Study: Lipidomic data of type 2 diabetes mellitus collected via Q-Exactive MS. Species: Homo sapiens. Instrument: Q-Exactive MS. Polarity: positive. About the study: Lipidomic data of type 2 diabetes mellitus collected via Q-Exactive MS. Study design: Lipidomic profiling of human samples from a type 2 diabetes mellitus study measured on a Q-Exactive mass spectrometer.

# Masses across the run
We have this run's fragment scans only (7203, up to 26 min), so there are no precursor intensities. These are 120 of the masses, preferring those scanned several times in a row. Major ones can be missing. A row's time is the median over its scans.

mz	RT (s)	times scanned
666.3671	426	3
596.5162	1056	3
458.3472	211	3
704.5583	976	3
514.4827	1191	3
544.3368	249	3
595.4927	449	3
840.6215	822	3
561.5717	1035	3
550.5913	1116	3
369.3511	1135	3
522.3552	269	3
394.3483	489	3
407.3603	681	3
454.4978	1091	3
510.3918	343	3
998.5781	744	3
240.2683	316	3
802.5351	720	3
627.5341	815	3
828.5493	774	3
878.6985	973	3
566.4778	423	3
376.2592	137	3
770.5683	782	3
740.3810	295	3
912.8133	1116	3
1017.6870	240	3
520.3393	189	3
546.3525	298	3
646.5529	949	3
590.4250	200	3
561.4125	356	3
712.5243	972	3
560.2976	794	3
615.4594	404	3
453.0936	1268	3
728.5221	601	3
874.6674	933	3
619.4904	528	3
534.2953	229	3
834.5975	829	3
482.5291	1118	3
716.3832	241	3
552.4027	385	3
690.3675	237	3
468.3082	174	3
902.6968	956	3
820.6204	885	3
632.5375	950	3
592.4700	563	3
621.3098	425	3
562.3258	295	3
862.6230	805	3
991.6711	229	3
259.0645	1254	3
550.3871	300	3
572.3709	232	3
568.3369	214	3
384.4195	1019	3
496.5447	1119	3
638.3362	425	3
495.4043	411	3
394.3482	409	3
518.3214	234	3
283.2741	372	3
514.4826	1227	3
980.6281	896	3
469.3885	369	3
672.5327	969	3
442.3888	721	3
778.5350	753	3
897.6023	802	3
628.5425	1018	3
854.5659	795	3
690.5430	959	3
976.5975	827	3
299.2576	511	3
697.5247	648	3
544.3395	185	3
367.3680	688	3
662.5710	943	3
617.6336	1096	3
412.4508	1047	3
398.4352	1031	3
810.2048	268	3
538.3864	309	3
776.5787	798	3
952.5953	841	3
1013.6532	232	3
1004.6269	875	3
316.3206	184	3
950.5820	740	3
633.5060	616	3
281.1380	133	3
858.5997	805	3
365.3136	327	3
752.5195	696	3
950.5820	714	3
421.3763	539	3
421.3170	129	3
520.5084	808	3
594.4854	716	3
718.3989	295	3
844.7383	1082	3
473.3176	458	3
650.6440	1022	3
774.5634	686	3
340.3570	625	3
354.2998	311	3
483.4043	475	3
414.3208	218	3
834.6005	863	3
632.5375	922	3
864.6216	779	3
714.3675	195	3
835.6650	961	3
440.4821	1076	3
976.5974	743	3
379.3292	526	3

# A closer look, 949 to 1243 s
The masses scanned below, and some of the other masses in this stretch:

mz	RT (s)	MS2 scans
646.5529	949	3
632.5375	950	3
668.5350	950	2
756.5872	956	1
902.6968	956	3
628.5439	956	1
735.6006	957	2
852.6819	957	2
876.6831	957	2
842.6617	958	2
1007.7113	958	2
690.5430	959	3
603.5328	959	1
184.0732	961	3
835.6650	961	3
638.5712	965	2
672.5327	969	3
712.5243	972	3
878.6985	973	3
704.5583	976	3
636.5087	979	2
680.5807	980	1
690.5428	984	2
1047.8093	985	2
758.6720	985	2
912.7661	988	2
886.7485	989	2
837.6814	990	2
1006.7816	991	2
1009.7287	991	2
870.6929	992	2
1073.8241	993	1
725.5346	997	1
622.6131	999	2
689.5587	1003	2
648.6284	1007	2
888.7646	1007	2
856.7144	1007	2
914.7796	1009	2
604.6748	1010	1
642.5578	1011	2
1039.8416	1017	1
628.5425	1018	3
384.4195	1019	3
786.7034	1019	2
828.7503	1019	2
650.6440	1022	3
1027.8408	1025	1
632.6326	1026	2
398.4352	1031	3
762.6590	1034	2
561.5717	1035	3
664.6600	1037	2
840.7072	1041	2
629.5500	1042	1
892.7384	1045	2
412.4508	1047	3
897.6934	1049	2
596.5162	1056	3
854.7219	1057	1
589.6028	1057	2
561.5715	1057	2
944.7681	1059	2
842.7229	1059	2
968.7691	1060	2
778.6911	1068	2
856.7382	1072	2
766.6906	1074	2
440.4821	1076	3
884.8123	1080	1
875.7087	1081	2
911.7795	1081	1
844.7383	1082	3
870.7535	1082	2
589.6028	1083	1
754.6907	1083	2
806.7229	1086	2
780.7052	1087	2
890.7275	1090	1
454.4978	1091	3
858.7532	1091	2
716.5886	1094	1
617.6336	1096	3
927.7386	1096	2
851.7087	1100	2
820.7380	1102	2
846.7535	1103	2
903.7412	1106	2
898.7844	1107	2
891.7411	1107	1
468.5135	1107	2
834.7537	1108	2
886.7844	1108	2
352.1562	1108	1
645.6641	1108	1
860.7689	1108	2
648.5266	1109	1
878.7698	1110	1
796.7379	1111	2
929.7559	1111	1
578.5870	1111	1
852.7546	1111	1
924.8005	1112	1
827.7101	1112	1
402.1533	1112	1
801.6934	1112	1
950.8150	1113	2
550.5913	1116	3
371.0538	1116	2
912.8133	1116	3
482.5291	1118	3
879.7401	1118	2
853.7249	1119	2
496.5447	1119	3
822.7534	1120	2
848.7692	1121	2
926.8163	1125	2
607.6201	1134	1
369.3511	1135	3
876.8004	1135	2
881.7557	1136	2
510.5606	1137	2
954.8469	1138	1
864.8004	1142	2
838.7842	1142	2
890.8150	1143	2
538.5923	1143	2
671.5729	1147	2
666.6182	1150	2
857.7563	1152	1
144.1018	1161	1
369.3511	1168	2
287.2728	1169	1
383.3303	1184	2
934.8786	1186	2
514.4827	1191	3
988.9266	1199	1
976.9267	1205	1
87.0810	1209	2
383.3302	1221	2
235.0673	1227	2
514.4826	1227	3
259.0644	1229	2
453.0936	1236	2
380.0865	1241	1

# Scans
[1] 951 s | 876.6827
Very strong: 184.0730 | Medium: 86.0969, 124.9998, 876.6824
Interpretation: Level 3: PC O-44:6 | C52H94NO7P | [M+H]+. Sum composition; the individual chains are not resolved.
Peak formulas, by exact mass:
- 876.6824 C52H95NO7P+ (precursor)
- 184.0730 C5H15NO4P+
- 124.9998 C2H6O4P+
- 86.0969 C5H12N+

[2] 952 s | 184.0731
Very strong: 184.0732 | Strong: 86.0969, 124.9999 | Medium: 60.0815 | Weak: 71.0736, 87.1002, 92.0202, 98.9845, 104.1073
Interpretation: The ion is C5H15NO4P+. Confidence 1.00.
Peak formulas, by exact mass:
- 184.0732 C5H15NO4P+ (precursor)
- 124.9999 C2H6O4P+ (loss of C3H9N)
- 98.9845 H4O4P+ (loss of C5H11N)
- 86.0969 C5H12N+ (loss of H3PO4)
- 60.0815 C3H10N+

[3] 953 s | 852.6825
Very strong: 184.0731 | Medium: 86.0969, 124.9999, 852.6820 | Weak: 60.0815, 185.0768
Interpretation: ether phosphatidylcholine; PC O-42:4; C50H94NO7P; [M+H]+.
Peak formulas, by exact mass:
- 852.6820 C50H95NO7P+ (precursor)
- 184.0731 C5H15NO4P+
- 124.9999 C2H6O4P+
- 86.0969 C5H12N+

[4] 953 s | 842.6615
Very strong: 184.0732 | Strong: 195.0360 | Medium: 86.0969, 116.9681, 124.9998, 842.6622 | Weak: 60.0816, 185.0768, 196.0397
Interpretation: Lipid: PC 40:2 (C48H92NO8P, [M+H]+).
Peak formulas, by exact mass:
- 842.6622 C48H93NO8P+ (precursor)
- 184.0732 C5H15NO4P+
- 124.9998 C2H6O4P+
- 86.0969 C5H12N+

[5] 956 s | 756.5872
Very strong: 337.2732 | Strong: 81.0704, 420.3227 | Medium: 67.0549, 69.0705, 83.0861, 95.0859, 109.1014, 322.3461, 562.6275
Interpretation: The ion is C43H83NO7P+.

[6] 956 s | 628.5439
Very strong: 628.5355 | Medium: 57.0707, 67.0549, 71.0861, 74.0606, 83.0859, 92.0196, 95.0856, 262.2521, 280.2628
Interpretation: Small ions: 95.0856 C7H11+, 83.0859 C6H11+, 74.0606 C3H8NO+, 71.0861 C5H11+, 67.0549 C5H7+.

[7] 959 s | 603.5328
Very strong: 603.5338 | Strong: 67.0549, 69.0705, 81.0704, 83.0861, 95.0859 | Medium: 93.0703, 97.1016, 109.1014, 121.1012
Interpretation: Likely formula C39H72O5 ([M+H-H2O]+, ion C39H71O4+). Confidence 0.95. Likely class: Glycerolipids.
Peak formulas, by exact mass:
- 603.5338 C39H71O4+ (precursor)
- 121.1012 C9H13+
- 109.1014 C8H13+
- 97.1016 C7H13+
- 95.0859 C7H11+
- 93.0703 C7H9+
- 83.0861 C6H11+
- 81.0704 C6H9+
- 69.0705 C5H9+
- 67.0549 C5H7+

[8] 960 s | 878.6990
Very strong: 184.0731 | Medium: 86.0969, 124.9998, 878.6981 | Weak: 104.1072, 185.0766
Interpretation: [M+H]+ of PC O-44:5, C52H96NO7P (rule-based lipid annotation). Sum composition; the individual chains are not resolved.
Peak formulas, by exact mass:
- 878.6981 C52H97NO7P+ (precursor)
- 184.0731 C5H15NO4P+
- 124.9998 C2H6O4P+
- 86.0969 C5H12N+

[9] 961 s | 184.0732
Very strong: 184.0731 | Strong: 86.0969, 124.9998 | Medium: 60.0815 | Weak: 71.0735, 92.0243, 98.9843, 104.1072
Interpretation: The ion is C5H15NO4P+. Confidence 1.00.
Peak formulas, by exact mass:
- 184.0731 C5H15NO4P+ (precursor)
- 124.9998 C2H6O4P+ (loss of C3H9N)
- 98.9843 H4O4P+ (loss of C5H11N)
- 86.0969 C5H12N+ (loss of H3PO4)
- 60.0815 C3H10N+

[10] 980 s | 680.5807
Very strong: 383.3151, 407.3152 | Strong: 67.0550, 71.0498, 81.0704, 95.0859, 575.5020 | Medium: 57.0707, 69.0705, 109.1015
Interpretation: Tentative composition C41H78NO6+.
Peak formulas, by exact mass:
- 407.3152 C25H43O4+
- 109.1015 C8H13+
- 95.0859 C7H11+
- 81.0704 C6H9+
- 71.0498 C4H7O+
- 69.0705 C5H9+
- 67.0550 C5H7+
- 57.0707 C4H9+

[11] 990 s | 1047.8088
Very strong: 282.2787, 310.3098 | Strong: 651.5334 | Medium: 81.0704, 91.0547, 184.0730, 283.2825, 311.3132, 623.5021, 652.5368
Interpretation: Tentative composition C61H112N2O9P+. Another ion of the same compound would help confirm this.

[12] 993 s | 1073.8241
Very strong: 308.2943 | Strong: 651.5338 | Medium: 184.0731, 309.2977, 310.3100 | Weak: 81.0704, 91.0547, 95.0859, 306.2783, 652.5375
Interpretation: Tentative composition C63H114N2O9P+. Another ion of the same compound would help confirm this.

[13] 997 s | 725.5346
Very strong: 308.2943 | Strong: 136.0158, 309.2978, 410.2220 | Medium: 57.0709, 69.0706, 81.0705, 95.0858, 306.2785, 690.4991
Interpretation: Mass differences fit H2O + NH3 to 690.4991. Small ions: 95.0858 C7H11+, 81.0705 C6H9+, 69.0706 C5H9+.

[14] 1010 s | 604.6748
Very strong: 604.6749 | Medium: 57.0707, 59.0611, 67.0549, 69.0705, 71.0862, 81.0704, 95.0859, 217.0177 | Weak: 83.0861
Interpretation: Small ions: 95.0859 C7H11+, 83.0861 C6H11+, 81.0704 C6H9+, 71.0862 C5H11+, 69.0705 C5H9+, 67.0549 C5H7+.

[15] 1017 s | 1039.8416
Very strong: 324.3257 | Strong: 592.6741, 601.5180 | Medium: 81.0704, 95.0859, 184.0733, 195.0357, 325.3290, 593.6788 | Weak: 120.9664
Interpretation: Small ions: 95.0859 C7H11+, 81.0704 C6H9+.

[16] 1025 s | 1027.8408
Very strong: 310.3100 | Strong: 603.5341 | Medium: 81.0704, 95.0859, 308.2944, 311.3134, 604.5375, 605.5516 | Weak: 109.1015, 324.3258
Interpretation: Tentative composition C59H116N2O9P+. Another ion of the same compound would help confirm this.

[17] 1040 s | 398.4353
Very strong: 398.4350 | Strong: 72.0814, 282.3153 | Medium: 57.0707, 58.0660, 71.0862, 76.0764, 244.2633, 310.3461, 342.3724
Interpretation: The ion is C26H56NO+. Confidence 0.96.
Peak formulas, by exact mass:
- 398.4350 C26H56NO+ (precursor)
- 282.3153 C19H40N+
- 244.2633 C15H34NO+
- 76.0764 C3H10NO+
- 72.0814 C4H10N+
- 71.0862 C5H11+
- 58.0660 C3H8N+
- 57.0707 C4H9+

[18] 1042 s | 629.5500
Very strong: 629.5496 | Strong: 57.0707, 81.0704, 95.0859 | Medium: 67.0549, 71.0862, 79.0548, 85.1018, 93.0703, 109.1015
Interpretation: Tentative composition C41H73O4+. Confidence 0.74.
Peak formulas, by exact mass:
- 629.5496 C41H73O4+ (precursor)
- 109.1015 C8H13+
- 95.0859 C7H11+
- 93.0703 C7H9+
- 85.1018 C6H13+
- 81.0704 C6H9+
- 79.0548 C6H7+
- 71.0862 C5H11+
- 67.0549 C5H7+
- 57.0707 C4H9+

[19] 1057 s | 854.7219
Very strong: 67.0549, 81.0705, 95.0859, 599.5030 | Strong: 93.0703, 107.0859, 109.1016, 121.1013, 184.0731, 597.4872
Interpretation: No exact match. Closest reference: TG 55:7 ([M+NH4]+ 908.7702), shifted by -54.0470 (-C4H6). Ion C54H96NO6+, neutral C54H92O6. Treat the relationship as a lead only.
Peak formulas, by exact mass:
- 597.4872 C39H65O4+
- 121.1013 C9H13+
- 109.1016 C8H13+
- 107.0859 C8H11+
- 95.0859 C7H11+
- 93.0703 C7H9+
- 81.0705 C6H9+
- 67.0549 C5H7+

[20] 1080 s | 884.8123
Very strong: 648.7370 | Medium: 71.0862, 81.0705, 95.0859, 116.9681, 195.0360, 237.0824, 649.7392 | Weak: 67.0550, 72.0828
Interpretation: Small ions: 95.0859 C7H11+, 81.0705 C6H9+, 71.0862 C5H11+.

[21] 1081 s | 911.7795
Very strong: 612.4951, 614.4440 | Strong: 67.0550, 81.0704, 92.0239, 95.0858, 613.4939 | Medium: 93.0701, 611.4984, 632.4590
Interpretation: The ion is C57H103N2O6+. Another ion of the same compound would help confirm this. Confidence 0.91.
Peak formulas, by exact mass:
- 614.4440 C37H60NO6+
- 613.4939 C38H65N2O4+
- 95.0858 C7H11+
- 93.0701 C7H9+
- 81.0704 C6H9+
- 67.0550 C5H7+

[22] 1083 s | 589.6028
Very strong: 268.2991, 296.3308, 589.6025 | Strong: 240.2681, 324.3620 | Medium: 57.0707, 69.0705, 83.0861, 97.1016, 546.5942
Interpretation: Small ions: 97.1016 C7H13+, 83.0861 C6H11+, 69.0705 C5H9+.

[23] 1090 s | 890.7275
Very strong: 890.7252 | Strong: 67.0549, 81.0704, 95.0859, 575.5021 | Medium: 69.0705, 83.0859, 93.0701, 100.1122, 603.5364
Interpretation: Small ions: 100.1122 C6H14N+, 95.0859 C7H11+, 93.0701 C7H9+, 83.0859 C6H11+, 81.0704 C6H9+, 69.0705 C5H9+, 67.0549 C5H7+.

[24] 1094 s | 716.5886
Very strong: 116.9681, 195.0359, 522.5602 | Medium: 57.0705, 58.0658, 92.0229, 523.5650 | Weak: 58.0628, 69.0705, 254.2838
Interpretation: Small ions: 58.0658 C3H8N+, 57.0705 C4H9+.

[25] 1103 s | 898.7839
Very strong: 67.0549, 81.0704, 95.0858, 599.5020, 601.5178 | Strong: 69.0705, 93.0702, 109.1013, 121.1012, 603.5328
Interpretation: The ion is C57H104NO6+. Confidence 1.00. Likely class: Glycerolipids.
Peak formulas, by exact mass:
- 121.1012 C9H13+
- 109.1013 C8H13+
- 95.0858 C7H11+
- 93.0702 C7H9+
- 81.0704 C6H9+
- 69.0705 C5H9+
- 67.0549 C5H7+

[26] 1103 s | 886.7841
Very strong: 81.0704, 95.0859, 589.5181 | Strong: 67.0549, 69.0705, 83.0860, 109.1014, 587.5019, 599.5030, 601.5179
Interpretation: [M+NH4]+ of TG 53:4, C56H100O6 (rule-based lipid annotation). Only the total of carbons and double bonds is known.
Peak formulas, by exact mass:
- 599.5030 C39H67O4+
- 109.1014 C8H13+
- 95.0859 C7H11+
- 83.0860 C6H11+
- 81.0704 C6H9+
- 69.0705 C5H9+
- 67.0549 C5H7+

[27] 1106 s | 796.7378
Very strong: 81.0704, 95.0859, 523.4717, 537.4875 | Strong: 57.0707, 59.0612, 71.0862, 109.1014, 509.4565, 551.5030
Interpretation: triacylglycerol; TG 46:0; C49H94O6; [M+NH4]+.
Peak formulas, by exact mass:
- 551.5030 C35H67O4+
- 537.4875 C34H65O4+
- 523.4717 C33H63O4+
- 509.4565 C32H61O4+
- 109.1014 C8H13+
- 95.0859 C7H11+
- 81.0704 C6H9+
- 71.0862 C5H11+
- 57.0707 C4H9+

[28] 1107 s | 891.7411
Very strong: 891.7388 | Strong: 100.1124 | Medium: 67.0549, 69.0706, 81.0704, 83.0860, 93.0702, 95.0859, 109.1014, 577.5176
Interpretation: Elutes with scan 26, and the two masses fit one molecule, C56H100O6, as [M+NH4]+ there and [M+Na]+ here. So this ion is probably C56H100NaO6+.
Peak formulas, by exact mass:
- 891.7388 C56H100NaO6+ (precursor)
- 577.5176 C35H70NaO4+
- 109.1014 C8H13+
- 95.0859 C7H11+
- 93.0702 C7H9+
- 83.0860 C6H11+
- 81.0704 C6H9+
- 69.0706 C5H9+
- 67.0549 C5H7+

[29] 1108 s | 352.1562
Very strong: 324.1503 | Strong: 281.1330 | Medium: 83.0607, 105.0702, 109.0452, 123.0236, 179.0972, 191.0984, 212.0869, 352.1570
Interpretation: Small ions: 105.0702 C8H9+, 83.0607 C4H7N2+.

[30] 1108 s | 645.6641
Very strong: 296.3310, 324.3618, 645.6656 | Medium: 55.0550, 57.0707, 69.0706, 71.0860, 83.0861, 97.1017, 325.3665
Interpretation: Small ions: 97.1017 C7H13+, 83.0861 C6H11+, 71.0860 C5H11+, 69.0706 C5H9+.

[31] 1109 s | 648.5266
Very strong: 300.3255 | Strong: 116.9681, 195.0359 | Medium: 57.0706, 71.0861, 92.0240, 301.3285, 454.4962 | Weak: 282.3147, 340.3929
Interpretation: Small ions: 92.0240 C4H2N3+, 71.0861 C5H11+, 57.0706 C4H9+.

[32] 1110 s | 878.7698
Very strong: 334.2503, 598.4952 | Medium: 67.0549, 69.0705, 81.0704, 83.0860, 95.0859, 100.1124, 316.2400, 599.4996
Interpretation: Small ions: 100.1124 C6H14N+, 95.0859 C7H11+, 83.0860 C6H11+, 81.0704 C6H9+, 69.0705 C5H9+, 67.0549 C5H7+.

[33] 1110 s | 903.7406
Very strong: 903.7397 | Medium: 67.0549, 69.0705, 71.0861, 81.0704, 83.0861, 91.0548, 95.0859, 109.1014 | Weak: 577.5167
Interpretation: Tentative composition C57H100NaO6+.
Peak formulas, by exact mass:
- 903.7397 C57H100NaO6+ (precursor)
- 577.5167 C35H70NaO4+
- 109.1014 C8H13+
- 95.0859 C7H11+
- 91.0548 C7H7+
- 83.0861 C6H11+
- 81.0704 C6H9+
- 71.0861 C5H11+
- 69.0705 C5H9+
- 67.0549 C5H7+

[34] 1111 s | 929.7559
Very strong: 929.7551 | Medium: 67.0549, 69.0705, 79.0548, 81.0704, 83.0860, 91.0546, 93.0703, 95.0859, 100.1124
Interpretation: Likely formula C59H102O6 ([M+Na]+, ion C59H102NaO6+). Confidence 0.80. Likely class: Glycerolipids.
Peak formulas, by exact mass:
- 929.7551 C59H102NaO6+ (precursor)
- 95.0859 C7H11+
- 93.0703 C7H9+
- 91.0546 C7H7+
- 83.0860 C6H11+
- 81.0704 C6H9+
- 79.0548 C6H7+
- 69.0705 C5H9+
- 67.0549 C5H7+

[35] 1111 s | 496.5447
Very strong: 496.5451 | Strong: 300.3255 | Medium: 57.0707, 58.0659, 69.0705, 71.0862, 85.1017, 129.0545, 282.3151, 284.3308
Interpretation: The ion is C33H70NO+.

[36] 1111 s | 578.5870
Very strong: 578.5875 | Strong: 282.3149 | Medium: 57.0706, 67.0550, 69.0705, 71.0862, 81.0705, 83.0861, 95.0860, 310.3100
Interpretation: Tentative composition C38H76NO2+. Confidence 0.69.
Peak formulas, by exact mass:
- 578.5875 C38H76NO2+ (precursor)
- 95.0860 C7H11+
- 83.0861 C6H11+
- 81.0705 C6H9+
- 71.0862 C5H11+
- 69.0705 C5H9+
- 67.0550 C5H7+
- 57.0706 C4H9+

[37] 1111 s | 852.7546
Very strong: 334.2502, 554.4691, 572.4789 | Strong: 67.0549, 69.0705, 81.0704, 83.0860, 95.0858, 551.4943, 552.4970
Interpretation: Small ions: 95.0858 C7H11+, 83.0860 C6H11+, 81.0704 C6H9+, 69.0705 C5H9+, 67.0549 C5H7+.

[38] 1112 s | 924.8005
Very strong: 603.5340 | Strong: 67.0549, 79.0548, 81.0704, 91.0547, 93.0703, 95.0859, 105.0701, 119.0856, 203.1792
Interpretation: Elutes with scan 34, and together they fit one molecule, C59H102O6, as [M+Na]+ there and [M+NH4]+ here. Level 3: TG 56:6 | C59H102O6 | [M+NH4]+. Only the total of carbons and double bonds is known.
Peak formulas, by exact mass:
- 203.1792 C15H23+
- 119.0856 C9H11+
- 105.0701 C8H9+
- 95.0859 C7H11+
- 93.0703 C7H9+
- 91.0547 C7H7+
- 81.0704 C6H9+
- 79.0548 C6H7+
- 67.0549 C5H7+

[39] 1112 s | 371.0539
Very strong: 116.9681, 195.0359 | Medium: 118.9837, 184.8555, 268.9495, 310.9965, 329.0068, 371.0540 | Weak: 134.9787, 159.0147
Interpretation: Reads as metal adduct ion. Confidence 0.78.

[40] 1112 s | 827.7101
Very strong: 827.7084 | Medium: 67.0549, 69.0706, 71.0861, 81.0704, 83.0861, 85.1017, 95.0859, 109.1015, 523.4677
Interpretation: Likely formula C51H96O6 ([M+Na]+, ion C51H96NaO6+). Confidence 0.89. Likely class: Glycerolipids.
Peak formulas, by exact mass:
- 827.7084 C51H96NaO6+ (precursor)
- 109.1015 C8H13+
- 95.0859 C7H11+
- 85.1017 C6H13+
- 83.0861 C6H11+
- 81.0704 C6H9+
- 71.0861 C5H11+
- 69.0706 C5H9+
- 67.0549 C5H7+

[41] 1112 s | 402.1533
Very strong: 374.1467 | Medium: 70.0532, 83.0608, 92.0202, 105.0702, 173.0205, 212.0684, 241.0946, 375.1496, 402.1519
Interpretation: Small ions: 105.0702 C8H9+, 83.0608 C4H7N2+.

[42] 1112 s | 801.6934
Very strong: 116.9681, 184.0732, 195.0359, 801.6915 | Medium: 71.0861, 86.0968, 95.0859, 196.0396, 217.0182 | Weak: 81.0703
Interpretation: Elutes with scan 27, and the two masses fit one molecule, C49H94O6, as [M+NH4]+ there and [M+Na]+ here. Going by this scan only: Small ions: 95.0859 C7H11+, 86.0968 C5H12N+, 71.0861 C5H11+.

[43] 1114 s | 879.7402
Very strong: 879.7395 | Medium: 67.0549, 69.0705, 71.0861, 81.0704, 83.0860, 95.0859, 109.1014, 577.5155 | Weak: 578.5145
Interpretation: Likely formula C55H100O6 ([M+Na]+, ion C55H100NaO6+). Confidence 0.89. Likely class: Glycerolipids.
Peak formulas, by exact mass:
- 879.7395 C55H100NaO6+ (precursor)
- 109.1014 C8H13+
- 95.0859 C7H11+
- 83.0860 C6H11+
- 81.0704 C6H9+
- 71.0861 C5H11+
- 69.0705 C5H9+
- 67.0549 C5H7+

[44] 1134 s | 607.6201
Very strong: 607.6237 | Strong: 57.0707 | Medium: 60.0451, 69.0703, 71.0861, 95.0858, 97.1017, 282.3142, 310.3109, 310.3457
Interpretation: Small ions: 97.1017 C7H13+, 95.0858 C7H11+, 71.0861 C5H11+, 69.0703 C5H9+, 60.0451 C2H6NO+.

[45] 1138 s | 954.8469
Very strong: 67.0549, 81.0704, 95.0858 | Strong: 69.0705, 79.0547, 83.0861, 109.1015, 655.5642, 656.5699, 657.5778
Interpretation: The ion is C61H112NO6+. Confidence 1.00. Likely class: Glycerolipids.
Peak formulas, by exact mass:
- 109.1015 C8H13+
- 95.0858 C7H11+
- 83.0861 C6H11+
- 81.0704 C6H9+
- 79.0547 C6H7+
- 69.0705 C5H9+
- 67.0549 C5H7+

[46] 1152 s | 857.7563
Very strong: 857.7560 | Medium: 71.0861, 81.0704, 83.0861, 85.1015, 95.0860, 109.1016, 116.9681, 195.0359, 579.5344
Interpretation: Tentative composition C53H102NaO6+.
Peak formulas, by exact mass:
- 857.7560 C53H102NaO6+ (precursor)
- 109.1016 C8H13+
- 95.0860 C7H11+
- 85.1015 C6H13+
- 83.0861 C6H11+
- 81.0704 C6H9+
- 71.0861 C5H11+

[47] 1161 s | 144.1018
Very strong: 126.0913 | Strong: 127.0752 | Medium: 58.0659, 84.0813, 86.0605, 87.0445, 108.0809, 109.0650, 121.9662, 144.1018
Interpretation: The ion is C7H14NO2+. Confidence 0.99.
Peak formulas, by exact mass:
- 144.1018 C7H14NO2+ (precursor)
- 127.0752 C7H11O2+ (loss of NH3)
- 126.0913 C7H12NO+ (loss of H2O)
- 109.0650 C7H9O+ (loss of H2O + NH3)
- 108.0809 C7H10N+ (loss of 2 H2O)
- 87.0445 C4H7O2+ (loss of C3H7N)
- 86.0605 C4H8NO+ (loss of C3H6O)
- 84.0813 C5H10N+ (loss of C2H4O2)
- 58.0659 C3H8N+ (loss of C4H6O2)

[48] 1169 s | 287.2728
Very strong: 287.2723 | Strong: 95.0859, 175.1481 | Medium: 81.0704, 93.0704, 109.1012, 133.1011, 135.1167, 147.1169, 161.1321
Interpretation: Formula candidates: C21H35+, score 0.77. If C21H35+: assigned ions: 175.1481 C13H19+, 161.1321 C12H17+, 147.1169 C11H15+, 135.1167 C10H15+, 133.1011 C10H13+, 109.1012 C8H13+, 95.0859 C7H11+, 93.0704 C7H9+, 81.0704 C6H9+.

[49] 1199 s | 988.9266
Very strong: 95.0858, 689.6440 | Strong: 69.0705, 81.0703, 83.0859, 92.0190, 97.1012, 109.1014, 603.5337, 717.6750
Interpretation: The ion is C63H122NO6+. Confidence 0.99. Likely class: Glycerolipids.
Peak formulas, by exact mass:
- 717.6750 C47H89O4+
- 689.6440 C45H85O4+
- 109.1014 C8H13+
- 97.1012 C7H13+
- 95.0858 C7H11+
- 83.0859 C6H11+
- 81.0703 C6H9+
- 69.0705 C5H9+

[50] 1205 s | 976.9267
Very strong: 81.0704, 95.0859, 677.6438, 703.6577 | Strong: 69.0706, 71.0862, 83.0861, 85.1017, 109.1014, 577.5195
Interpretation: The ion is C62H122NO6+. Confidence 0.99. Likely class: Glycerolipids.
Peak formulas, by exact mass:
- 677.6438 C44H85O4+
- 577.5195 C37H69O4+
- 109.1014 C8H13+
- 95.0859 C7H11+
- 85.1017 C6H13+
- 83.0861 C6H11+
- 81.0704 C6H9+
- 71.0862 C5H11+
- 69.0706 C5H9+

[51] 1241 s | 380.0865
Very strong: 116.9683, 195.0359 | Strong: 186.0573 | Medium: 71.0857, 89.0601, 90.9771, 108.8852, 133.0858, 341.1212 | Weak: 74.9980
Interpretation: Small ions: 133.0858 C6H13O3+, 89.0601 C4H9O2+, 71.0857 C5H11+.

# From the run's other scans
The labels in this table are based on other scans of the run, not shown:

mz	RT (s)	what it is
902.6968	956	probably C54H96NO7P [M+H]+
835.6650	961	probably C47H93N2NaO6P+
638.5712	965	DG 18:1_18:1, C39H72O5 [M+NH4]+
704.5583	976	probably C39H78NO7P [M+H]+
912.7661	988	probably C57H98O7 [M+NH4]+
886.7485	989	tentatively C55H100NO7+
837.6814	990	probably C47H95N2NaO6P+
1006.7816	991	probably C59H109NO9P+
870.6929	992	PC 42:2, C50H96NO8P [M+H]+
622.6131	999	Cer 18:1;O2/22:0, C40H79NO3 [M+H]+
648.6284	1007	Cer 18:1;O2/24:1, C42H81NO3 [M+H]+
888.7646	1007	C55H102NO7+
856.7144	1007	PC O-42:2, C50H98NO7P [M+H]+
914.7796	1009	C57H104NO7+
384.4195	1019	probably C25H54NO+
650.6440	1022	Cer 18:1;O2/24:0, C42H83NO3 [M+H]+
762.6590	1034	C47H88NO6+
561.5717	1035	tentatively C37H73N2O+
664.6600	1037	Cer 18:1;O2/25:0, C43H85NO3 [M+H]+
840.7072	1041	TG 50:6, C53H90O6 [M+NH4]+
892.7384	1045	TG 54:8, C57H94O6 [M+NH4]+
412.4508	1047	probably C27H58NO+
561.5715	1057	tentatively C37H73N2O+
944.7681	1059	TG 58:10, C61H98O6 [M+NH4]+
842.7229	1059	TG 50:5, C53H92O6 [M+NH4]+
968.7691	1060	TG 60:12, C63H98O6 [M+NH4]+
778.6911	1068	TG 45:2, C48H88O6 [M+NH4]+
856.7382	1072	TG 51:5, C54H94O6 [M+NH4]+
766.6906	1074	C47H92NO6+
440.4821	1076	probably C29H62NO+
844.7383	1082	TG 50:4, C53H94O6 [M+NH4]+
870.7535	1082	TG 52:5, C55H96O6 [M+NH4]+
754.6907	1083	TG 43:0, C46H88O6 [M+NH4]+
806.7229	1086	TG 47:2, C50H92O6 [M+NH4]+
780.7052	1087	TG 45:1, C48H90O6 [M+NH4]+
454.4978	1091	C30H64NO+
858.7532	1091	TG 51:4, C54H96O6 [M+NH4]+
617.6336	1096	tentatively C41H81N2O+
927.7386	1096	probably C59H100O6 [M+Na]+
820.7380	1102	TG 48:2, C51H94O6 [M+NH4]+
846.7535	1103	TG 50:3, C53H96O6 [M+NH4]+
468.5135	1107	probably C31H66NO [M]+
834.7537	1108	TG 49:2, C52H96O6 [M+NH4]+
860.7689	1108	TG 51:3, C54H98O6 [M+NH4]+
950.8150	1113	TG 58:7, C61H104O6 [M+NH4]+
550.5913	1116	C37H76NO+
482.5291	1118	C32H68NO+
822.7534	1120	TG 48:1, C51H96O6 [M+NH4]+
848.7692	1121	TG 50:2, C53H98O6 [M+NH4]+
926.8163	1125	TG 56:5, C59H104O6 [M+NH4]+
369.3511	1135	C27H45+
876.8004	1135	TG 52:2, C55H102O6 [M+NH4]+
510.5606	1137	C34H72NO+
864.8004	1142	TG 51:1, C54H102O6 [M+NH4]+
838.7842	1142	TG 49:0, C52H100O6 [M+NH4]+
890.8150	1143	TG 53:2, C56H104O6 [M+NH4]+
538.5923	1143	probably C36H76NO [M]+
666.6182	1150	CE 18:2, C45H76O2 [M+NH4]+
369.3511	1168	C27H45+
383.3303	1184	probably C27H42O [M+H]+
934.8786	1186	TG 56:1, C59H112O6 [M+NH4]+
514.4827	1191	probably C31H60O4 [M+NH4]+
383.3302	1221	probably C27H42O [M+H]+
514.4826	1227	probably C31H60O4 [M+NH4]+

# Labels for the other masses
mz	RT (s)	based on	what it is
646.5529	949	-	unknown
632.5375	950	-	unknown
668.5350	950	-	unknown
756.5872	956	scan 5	probably C43H83NO7P+
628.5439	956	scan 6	unknown
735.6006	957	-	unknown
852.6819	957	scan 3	PC O-42:4, C50H94NO7P [M+H]+
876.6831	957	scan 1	PC O-44:6, C52H94NO7P [M+H]+
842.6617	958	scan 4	PC 40:2, C48H92NO8P [M+H]+
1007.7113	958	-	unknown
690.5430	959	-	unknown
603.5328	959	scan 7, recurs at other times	probably C39H72O5 [M+H-H2O]+ (perhaps background, or a peak's tail)
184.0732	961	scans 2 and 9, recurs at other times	C5H15NO4P+ (perhaps background, or a peak's tail)
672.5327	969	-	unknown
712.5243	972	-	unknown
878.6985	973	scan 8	PC O-44:5, C52H96NO7P [M+H]+
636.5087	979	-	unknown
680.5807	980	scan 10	tentatively C41H78NO6+
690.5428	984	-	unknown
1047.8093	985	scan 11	tentatively C61H112N2O9P+
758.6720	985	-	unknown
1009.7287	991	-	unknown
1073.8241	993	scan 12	tentatively C63H114N2O9P+
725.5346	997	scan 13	unknown
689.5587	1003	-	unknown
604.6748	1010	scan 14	unknown
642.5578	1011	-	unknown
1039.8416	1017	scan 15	unknown
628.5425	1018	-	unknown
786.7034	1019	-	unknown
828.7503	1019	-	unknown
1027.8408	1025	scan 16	tentatively C59H116N2O9P+
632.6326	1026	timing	probably [M+H-H2O]+ of the molecule that gives 650.6440 (Cer 18:1;O2/24:0)
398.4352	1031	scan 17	C26H56NO+
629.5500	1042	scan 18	tentatively C41H73O4+
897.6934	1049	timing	probably [M+Na]+ of the molecule that gives 892.7384 (TG 54:8)
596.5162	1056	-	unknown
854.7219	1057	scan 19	probably C54H92O6 [M+NH4]+
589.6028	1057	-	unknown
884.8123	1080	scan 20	unknown
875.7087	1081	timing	probably [M+Na]+ of the molecule that gives 870.7535 (TG 52:5)
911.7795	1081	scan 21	probably C57H103N2O6+
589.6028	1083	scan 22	unknown
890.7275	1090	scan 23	unknown
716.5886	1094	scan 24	unknown
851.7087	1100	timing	probably [M+Na]+ of the molecule that gives 846.7535 (TG 50:3)
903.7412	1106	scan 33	tentatively C57H100NaO6+
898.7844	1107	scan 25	C57H104NO6+
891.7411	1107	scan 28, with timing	probably [M+Na]+ of the molecule that gives 886.7844 (TG 53:4)
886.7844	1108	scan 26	TG 53:4, C56H100O6 [M+NH4]+
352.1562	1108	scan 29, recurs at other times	unknown (perhaps background, or a peak's tail)
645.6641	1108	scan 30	unknown
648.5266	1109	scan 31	unknown
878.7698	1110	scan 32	unknown
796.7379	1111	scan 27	TG 46:0, C49H94O6 [M+NH4]+
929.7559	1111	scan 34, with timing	probably [M+Na]+ of the molecule that gives 924.8005 (TG 56:6)
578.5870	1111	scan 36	tentatively C38H76NO2+
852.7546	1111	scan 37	unknown
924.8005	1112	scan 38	TG 56:6, C59H102O6 [M+NH4]+
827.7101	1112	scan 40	probably C51H96O6 [M+Na]+
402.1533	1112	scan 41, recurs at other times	unknown (perhaps background, or a peak's tail)
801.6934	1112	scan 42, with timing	probably [M+Na]+ of the molecule that gives 796.7379 (TG 46:0)
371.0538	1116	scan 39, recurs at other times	probably a metal adduct ion (perhaps background, or a peak's tail)
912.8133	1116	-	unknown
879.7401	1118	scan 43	probably C55H100O6 [M+Na]+
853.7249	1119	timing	probably [M+Na]+ of the molecule that gives 848.7692 (TG 50:2)
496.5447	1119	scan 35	probably C33H70NO+
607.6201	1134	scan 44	unknown
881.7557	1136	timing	probably [M+Na]+ of the molecule that gives 876.8004 (TG 52:2)
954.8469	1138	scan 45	C61H112NO6+
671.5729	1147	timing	probably [M+Na]+ of the molecule that gives 666.6182 (CE 18:2)
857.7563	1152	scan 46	tentatively C53H102NaO6+
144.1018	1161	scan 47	C7H14NO2+
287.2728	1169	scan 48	unknown
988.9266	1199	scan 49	C63H122NO6+
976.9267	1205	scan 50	C62H122NO6+
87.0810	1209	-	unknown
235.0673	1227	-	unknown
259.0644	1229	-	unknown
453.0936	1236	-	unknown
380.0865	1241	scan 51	unknown

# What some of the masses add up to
- At 1022 s, 2 masses probably come from one molecule, Cer 18:1;O2/24:0 (C42H83NO3): 650.6440 [M+H]+ and 632.6326 [M+H-H2O]+.
- At 1045 s, 2 masses probably come from one molecule, TG 54:8 (C57H94O6): 892.7384 [M+NH4]+ and 897.6934 [M+Na]+.
- At 1082 s, 2 masses probably come from one molecule, TG 52:5 (C55H96O6): 870.7535 [M+NH4]+ and 875.7087 [M+Na]+.
- At 1103 s, 2 masses probably come from one molecule, TG 50:3 (C53H96O6): 846.7535 [M+NH4]+ and 851.7087 [M+Na]+.
- At 1108 s, 2 masses probably come from one molecule, TG 53:4 (C56H100O6): 886.7844 [M+NH4]+ and 891.7411 [M+Na]+.
- At 1111 s, 2 masses probably come from one molecule, TG 46:0 (C49H94O6): 796.7379 [M+NH4]+ and 801.6934 [M+Na]+.
- At 1112 s, 2 masses probably come from one molecule, TG 56:6 (C59H102O6): 924.8005 [M+NH4]+ and 929.7559 [M+Na]+.
- At 1121 s, 2 masses probably come from one molecule, TG 50:2 (C53H98O6): 848.7692 [M+NH4]+ and 853.7249 [M+Na]+.
- At 1135 s, 2 masses probably come from one molecule, TG 52:2 (C55H102O6): 876.8004 [M+NH4]+ and 881.7557 [M+Na]+.
- At 1150 s, 2 masses probably come from one molecule, CE 18:2 (C45H76O2): 666.6182 [M+NH4]+ and 671.5729 [M+Na]+.